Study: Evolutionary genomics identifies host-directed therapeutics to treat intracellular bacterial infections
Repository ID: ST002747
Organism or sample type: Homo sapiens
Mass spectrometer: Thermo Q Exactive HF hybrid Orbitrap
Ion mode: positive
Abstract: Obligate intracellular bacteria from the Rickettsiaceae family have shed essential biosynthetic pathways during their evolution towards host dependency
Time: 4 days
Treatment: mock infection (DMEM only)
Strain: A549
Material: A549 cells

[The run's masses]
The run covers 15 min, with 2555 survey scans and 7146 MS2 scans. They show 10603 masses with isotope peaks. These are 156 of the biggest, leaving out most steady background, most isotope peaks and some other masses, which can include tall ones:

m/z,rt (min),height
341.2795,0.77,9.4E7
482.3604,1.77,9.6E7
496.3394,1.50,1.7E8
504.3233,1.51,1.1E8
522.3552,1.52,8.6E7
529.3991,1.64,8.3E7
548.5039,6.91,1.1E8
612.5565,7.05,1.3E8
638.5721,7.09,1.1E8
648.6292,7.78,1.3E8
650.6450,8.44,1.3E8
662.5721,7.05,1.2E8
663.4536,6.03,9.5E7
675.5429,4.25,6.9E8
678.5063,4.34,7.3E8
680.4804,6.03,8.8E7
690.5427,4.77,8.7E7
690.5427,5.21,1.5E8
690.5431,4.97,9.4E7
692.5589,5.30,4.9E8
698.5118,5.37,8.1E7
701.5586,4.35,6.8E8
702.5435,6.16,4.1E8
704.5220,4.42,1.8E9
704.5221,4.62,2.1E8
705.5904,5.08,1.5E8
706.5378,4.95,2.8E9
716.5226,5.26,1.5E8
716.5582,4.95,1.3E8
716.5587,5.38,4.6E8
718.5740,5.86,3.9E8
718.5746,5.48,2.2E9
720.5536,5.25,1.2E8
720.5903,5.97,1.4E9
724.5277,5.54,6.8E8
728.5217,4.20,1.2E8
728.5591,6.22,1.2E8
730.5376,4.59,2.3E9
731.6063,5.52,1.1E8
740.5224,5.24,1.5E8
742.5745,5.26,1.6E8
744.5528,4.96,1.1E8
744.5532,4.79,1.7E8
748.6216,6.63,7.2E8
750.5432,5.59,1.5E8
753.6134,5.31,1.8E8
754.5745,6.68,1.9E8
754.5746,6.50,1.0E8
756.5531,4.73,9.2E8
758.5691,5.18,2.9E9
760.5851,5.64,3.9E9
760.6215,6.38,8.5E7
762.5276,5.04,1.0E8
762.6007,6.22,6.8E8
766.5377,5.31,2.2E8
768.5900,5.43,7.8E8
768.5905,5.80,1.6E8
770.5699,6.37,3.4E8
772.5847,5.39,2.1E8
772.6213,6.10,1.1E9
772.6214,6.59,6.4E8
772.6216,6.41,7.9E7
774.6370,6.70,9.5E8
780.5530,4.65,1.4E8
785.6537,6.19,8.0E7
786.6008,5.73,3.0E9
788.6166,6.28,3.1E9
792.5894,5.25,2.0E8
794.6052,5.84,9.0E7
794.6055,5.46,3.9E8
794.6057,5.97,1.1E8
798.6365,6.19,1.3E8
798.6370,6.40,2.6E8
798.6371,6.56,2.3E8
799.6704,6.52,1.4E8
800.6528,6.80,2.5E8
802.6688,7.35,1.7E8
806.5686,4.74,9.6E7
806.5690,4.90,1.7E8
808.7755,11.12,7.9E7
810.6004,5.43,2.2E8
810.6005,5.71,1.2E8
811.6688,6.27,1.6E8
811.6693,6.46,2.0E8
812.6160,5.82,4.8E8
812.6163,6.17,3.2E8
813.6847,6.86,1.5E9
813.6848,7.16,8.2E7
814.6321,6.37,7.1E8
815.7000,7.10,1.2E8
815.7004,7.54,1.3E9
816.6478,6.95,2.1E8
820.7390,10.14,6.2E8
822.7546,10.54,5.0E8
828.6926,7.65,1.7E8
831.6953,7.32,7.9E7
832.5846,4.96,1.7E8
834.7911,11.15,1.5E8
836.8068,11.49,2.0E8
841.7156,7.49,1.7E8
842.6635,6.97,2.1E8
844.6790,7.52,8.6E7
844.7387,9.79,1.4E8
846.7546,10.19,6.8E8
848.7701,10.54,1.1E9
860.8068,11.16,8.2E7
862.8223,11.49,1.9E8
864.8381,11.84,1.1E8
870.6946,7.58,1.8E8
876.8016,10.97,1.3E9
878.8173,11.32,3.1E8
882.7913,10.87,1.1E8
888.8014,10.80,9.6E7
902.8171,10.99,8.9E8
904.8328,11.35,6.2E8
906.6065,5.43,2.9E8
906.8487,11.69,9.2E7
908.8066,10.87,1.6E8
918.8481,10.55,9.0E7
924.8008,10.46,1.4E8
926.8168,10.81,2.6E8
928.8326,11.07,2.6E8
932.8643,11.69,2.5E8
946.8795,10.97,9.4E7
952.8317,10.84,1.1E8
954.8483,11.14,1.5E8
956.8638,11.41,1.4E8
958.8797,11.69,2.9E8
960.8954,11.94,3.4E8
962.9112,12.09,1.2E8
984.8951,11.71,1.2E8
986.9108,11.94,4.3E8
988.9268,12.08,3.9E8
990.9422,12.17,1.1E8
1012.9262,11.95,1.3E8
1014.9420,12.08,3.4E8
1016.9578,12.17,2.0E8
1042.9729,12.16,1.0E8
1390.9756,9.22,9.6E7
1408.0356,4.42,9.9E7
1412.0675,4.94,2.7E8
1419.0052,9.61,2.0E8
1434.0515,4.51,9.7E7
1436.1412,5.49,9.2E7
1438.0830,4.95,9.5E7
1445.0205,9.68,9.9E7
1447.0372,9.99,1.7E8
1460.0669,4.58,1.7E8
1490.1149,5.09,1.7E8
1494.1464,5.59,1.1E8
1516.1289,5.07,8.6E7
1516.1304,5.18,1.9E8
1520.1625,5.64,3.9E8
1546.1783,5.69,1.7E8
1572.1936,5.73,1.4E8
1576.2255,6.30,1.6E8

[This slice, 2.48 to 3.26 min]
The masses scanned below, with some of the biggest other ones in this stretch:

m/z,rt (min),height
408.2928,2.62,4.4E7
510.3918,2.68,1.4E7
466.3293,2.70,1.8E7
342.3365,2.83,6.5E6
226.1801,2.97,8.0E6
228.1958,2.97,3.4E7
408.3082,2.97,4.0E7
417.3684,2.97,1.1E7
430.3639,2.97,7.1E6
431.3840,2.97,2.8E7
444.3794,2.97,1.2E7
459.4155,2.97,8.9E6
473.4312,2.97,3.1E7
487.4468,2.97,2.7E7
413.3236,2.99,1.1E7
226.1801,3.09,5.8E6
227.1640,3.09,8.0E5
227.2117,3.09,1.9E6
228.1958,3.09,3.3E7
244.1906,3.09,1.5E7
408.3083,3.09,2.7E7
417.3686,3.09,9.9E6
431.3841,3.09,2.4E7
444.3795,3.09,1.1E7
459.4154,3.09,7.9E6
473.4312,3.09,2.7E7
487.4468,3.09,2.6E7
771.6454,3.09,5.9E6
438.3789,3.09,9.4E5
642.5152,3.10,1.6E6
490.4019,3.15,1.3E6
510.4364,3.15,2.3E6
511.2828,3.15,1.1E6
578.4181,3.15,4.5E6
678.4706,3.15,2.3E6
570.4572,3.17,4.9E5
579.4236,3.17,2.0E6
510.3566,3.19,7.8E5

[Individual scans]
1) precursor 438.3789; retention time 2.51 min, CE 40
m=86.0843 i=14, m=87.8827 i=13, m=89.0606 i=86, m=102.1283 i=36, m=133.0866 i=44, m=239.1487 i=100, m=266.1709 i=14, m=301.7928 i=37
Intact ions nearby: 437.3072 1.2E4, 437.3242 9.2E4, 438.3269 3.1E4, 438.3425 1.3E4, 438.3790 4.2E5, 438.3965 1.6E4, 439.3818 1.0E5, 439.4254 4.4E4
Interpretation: Ion formula probably C23H52NO6+. This scan alone may not settle the call.

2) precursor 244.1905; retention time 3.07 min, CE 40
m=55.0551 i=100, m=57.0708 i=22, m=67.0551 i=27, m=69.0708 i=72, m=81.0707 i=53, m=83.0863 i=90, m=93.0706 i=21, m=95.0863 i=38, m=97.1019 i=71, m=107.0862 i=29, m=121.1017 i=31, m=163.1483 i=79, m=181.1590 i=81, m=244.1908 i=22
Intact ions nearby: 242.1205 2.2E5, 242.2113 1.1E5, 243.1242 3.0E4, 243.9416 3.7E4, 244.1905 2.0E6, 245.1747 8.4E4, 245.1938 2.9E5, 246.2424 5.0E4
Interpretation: Composition C13H26NO3+; not identified further. Confidence 1.00.
Assigned peaks: 55.0551 C4H7+ | 57.0708 C4H9+ | 67.0551 C5H7+ | 69.0708 C5H9+ | 81.0707 C6H9+ | 83.0863 C6H11+ | 93.0706 C7H9+ | 95.0863 C7H11+ | 97.1019 C7H13+ | 107.0862 C8H11+ | 121.1017 C9H13+ | 163.1483 C12H19+ | 181.1590 C12H21O+ loss of CH5NO2 | 244.1908 C13H26NO3+ (precursor)

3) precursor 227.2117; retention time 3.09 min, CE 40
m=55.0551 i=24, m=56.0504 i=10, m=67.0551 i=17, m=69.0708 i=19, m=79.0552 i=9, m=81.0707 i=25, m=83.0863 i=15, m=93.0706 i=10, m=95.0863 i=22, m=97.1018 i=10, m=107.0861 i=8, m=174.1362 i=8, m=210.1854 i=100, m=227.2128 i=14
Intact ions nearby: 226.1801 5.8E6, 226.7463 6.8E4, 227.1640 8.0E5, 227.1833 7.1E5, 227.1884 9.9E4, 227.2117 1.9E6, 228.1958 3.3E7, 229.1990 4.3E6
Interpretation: Ion C13H27N2O+, likely [M+H]+ of C13H26N2O; structure open. Confidence 0.89.
Assigned peaks: 55.0551 C4H7+ | 56.0504 C3H6N+ | 67.0551 C5H7+ | 69.0708 C5H9+ | 79.0552 C6H7+ | 81.0707 C6H9+ | 83.0863 C6H11+ | 93.0706 C7H9+ | 95.0863 C7H11+ | 97.1018 C7H13+ | 107.0861 C8H11+ | 227.2128 C13H27N2O+ (precursor)

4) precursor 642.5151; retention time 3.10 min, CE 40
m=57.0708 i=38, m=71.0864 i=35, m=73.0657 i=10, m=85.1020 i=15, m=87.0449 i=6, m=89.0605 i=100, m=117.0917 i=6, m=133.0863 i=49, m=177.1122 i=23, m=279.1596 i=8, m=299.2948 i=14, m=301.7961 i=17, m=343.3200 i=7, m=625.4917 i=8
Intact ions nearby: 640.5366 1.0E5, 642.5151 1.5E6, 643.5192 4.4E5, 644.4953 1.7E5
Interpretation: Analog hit: Polidocanol | CCCCCCCCCCCCOCCOCCOCCOCCOCCOCCOCCOCCOCCO | [M+NH4]+ | delta +42.0470 | +C3H6. 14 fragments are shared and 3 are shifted. Formula C33H68O10, [M+NH4]+. Suggests C3H6 more (longer chain). The link is tentative.
Assigned peaks: 57.0708 C4H9+ | 71.0864 C5H11+ | 73.0657 C4H9O+ | 85.1020 C6H13+ | 87.0449 C4H7O2+ | 89.0605 C4H9O2+ | 117.0917 C6H13O2+ | 133.0863 C6H13O3+ | 625.4917 C33H69O10+ loss of NH3

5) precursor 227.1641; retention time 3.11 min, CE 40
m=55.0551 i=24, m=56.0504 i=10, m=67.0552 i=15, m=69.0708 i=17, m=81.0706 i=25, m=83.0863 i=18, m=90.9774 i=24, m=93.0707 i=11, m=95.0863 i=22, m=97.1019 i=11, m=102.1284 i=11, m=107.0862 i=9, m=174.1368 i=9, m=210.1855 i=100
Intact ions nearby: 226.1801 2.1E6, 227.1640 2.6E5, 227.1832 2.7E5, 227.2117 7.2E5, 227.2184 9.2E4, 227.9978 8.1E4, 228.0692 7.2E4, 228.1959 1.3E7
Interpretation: Comes out with scan 2, and the two masses fit one molecule, C13H25NO3, as [M+H]+ there and [M+H-NH3]+ here. The ion is then C13H23O3+.
Assigned peaks: 55.0551 C4H7+ | 67.0552 C5H7+ | 69.0708 C5H9+ | 81.0706 C6H9+ | 83.0863 C6H11+ | 93.0707 C7H9+ | 95.0863 C7H11+ | 97.1019 C7H13+ | 107.0862 C8H11+

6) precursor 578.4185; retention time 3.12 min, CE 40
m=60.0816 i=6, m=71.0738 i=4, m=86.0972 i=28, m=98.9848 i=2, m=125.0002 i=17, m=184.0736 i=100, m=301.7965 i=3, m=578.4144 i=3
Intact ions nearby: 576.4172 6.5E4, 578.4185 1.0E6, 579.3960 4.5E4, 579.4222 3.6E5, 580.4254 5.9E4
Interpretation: Likely the lipid PC O-22:1 (C30H60NO7P, [M+H]+). Confidence 0.85.
Assigned peaks: 60.0816 C3H10N+ | 86.0972 C5H12N+ | 125.0002 C2H6O4P+ | 184.0736 C5H15NO4P+

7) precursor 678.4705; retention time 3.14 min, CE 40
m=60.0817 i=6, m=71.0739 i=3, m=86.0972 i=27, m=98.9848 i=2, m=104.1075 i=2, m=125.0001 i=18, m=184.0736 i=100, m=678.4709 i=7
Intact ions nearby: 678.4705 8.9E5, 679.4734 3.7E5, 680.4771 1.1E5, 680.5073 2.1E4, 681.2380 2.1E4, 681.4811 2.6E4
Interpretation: Composition C35H69NO9P+; not identified further. Confidence 0.98.
Assigned peaks: 60.0817 C3H10N+ | 86.0972 C5H12N+ | 125.0001 C2H6O4P+ | 184.0736 C5H15NO4P+ | 678.4709 C35H69NO9P+ (precursor)

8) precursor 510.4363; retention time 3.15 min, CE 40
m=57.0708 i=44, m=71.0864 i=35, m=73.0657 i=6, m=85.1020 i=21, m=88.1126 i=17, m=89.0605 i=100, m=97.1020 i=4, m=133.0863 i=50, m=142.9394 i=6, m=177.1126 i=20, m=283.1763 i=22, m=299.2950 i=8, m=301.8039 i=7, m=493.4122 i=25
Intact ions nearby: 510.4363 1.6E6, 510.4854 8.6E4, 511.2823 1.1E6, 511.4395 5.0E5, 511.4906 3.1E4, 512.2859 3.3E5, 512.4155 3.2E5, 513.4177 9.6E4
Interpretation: [M+NH4]+ of C27H56O7; a weak lead is CCCCCCCCCCCCCCCOCCOCCOCCOCCOCCOCCO or something close to it. Confidence 0.57. Likely class: Organooxygen compounds.
Assigned peaks: 57.0708 C4H9+ | 71.0864 C5H11+ | 73.0657 C4H9O+ | 85.1020 C6H13+ | 97.1020 C7H13+ | 283.1763 C12H27O7+ | 493.4122 C27H57O7+ loss of NH3

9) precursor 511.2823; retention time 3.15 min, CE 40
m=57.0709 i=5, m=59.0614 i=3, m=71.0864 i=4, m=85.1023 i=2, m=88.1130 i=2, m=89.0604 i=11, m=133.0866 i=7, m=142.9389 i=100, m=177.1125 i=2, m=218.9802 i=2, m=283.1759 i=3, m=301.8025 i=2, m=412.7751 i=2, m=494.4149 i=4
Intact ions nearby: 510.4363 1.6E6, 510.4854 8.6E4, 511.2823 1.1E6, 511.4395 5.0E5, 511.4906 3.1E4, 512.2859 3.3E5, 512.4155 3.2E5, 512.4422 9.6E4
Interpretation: Small ions: 133.0866 C6H13O3+, 89.0604 C4H9O2+. No confident formula. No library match.

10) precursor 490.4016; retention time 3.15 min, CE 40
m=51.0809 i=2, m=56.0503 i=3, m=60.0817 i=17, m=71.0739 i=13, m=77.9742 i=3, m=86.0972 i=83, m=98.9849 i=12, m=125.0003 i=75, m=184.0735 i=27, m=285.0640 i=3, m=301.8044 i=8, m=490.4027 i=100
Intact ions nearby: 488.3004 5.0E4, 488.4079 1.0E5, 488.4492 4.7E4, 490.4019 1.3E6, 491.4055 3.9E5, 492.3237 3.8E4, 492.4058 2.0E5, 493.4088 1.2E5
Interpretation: Composition C27H57NO4P+; not identified further. Confidence 0.98. Likely class: Organonitrogen compounds.
Ranked candidates for C27H56NO4P [M+H]+: [(Z)-docos-13-enyl] 2-(trimethylazaniumyl)ethyl phosphate, CCCCCCCCC=CCCCCCCCCCCCCOP(=O)([O-])OCC[N+](C)(C)C: 16% | not listed: 84%
Assigned peaks: 56.0503 C3H6N+ | 60.0817 C3H10N+ | 86.0972 C5H12N+ | 98.9849 H4O4P+ | 125.0003 C2H6O4P+ | 184.0735 C5H15NO4P+ | 490.4027 C27H57NO4P+ (precursor)

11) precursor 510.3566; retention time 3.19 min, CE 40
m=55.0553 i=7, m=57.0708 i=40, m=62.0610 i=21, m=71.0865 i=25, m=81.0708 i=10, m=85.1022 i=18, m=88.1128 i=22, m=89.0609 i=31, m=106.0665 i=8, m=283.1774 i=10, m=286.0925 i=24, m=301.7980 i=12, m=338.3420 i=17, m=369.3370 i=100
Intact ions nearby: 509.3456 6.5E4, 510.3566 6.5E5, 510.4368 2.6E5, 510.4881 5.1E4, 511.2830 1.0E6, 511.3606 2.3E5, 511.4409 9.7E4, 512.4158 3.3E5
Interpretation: [M+H]+ of LPE 20:0, C25H52NO7P (rule-based lipid annotation).
Assigned peaks: 55.0553 C4H7+ | 57.0708 C4H9+ | 62.0610 C2H8NO+ | 71.0865 C5H11+ | 81.0708 C6H9+ | 85.1022 C6H13+ | 88.1128 C5H14N+ | 106.0665 C7H8N+

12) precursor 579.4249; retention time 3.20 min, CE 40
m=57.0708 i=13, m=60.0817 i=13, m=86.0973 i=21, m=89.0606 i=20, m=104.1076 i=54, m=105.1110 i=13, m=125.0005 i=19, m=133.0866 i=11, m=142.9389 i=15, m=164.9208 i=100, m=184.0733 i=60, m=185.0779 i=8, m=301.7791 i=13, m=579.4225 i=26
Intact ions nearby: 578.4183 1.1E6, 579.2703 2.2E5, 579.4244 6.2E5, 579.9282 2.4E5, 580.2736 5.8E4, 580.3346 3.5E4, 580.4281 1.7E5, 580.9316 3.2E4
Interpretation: Small ions: 133.0866 C6H13O3+, 104.1076 C5H14NO+, 89.0606 C4H9O2+, 86.0973 C5H12N+, 57.0708 C4H9+. Possible markers: 104.1076 (choline), 89.0606 (polyethylene glycol unit). No confident formula. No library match.

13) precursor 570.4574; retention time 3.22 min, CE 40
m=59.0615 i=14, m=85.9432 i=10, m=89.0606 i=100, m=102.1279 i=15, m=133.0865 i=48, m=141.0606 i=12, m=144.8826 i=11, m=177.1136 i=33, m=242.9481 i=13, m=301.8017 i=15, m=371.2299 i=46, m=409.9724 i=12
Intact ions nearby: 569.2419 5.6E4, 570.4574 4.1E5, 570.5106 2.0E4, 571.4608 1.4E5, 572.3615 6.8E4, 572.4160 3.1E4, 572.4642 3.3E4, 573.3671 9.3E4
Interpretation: Ion C29H64NO9+, likely [M+NH4]+ of C29H60O9; structure open. Confidence 0.91. Likely class: Organooxygen compounds.
Ranked candidates for C29H60O9 [M+NH4]+: CCCCCCCCCCCC(C)OCCOCCOCCOCCOCCOCCOCCOCCO: 26% | CCCCCCCCCCCCCOCCOCCOCCOCCOCCOCCOCCOCCO: 14% | CCCCCCCCCCC(CC)OCCOCCOCCOCCOCCOCCOCCOCCO (in silico): 4% | CCCCCCC(CCCCCC)OCCOCCOCCOCCOCCOCCOCCOCCO (in silico): 3% | not listed: 53%
Assigned peaks: 89.0606 C4H9O2+ | 133.0865 C6H13O3+ | 177.1136 C8H17O4+ | 371.2299 C16H35O9+

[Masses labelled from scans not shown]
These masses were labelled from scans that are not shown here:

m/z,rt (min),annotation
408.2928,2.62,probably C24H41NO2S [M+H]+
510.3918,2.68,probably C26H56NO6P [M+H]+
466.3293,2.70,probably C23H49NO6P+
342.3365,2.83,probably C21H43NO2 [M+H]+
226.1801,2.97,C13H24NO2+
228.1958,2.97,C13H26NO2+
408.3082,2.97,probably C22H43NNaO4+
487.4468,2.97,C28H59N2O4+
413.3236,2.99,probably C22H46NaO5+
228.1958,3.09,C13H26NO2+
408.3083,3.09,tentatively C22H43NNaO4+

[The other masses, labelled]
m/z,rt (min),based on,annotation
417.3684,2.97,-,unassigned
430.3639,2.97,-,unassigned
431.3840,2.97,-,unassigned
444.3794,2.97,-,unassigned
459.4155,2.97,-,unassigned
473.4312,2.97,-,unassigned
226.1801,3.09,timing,probably [M+H-H2O]+ of the molecule that gives 244.1906 (C13H25NO3)
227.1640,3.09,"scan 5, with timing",probably [M+H-NH3]+ of the molecule that gives 244.1906 (C13H25NO3)
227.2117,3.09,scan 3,probably C13H26N2O [M+H]+
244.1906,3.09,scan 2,"C13H26NO3+, which with 226.1801 and 227.1640 fits [M+H]+ of C13H25NO3"
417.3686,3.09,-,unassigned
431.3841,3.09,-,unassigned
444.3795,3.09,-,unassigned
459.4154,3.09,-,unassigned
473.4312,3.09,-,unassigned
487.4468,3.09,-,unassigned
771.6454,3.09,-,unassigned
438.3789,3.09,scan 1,tentatively C23H52NO6+
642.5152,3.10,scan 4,probably C33H68O10 [M+NH4]+
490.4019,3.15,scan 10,C27H57NO4P+
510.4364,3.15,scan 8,"tentatively CCCCCCCCCCCCCCCOCCOCCOCCOCCOCCOCCO or an isomer, C27H56O7 [M+NH4]+, usually a lab contaminant"
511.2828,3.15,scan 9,unassigned
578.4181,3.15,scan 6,"likely PC O-22:1, C30H60NO7P [M+H]+"
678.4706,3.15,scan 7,C35H69NO9P+
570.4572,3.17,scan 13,probably C29H60O9 [M+NH4]+
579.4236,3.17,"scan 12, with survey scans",probably an isotope peak of 578.4181
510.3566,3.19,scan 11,"LPE 20:0, C25H52NO7P [M+H]+"

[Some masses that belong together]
- At 3.09 min, 3 masses probably come from one molecule, C13H25NO3: 244.1906 [M+H]+, 226.1801 [M+H-H2O]+ and 227.1640 [M+H-NH3]+.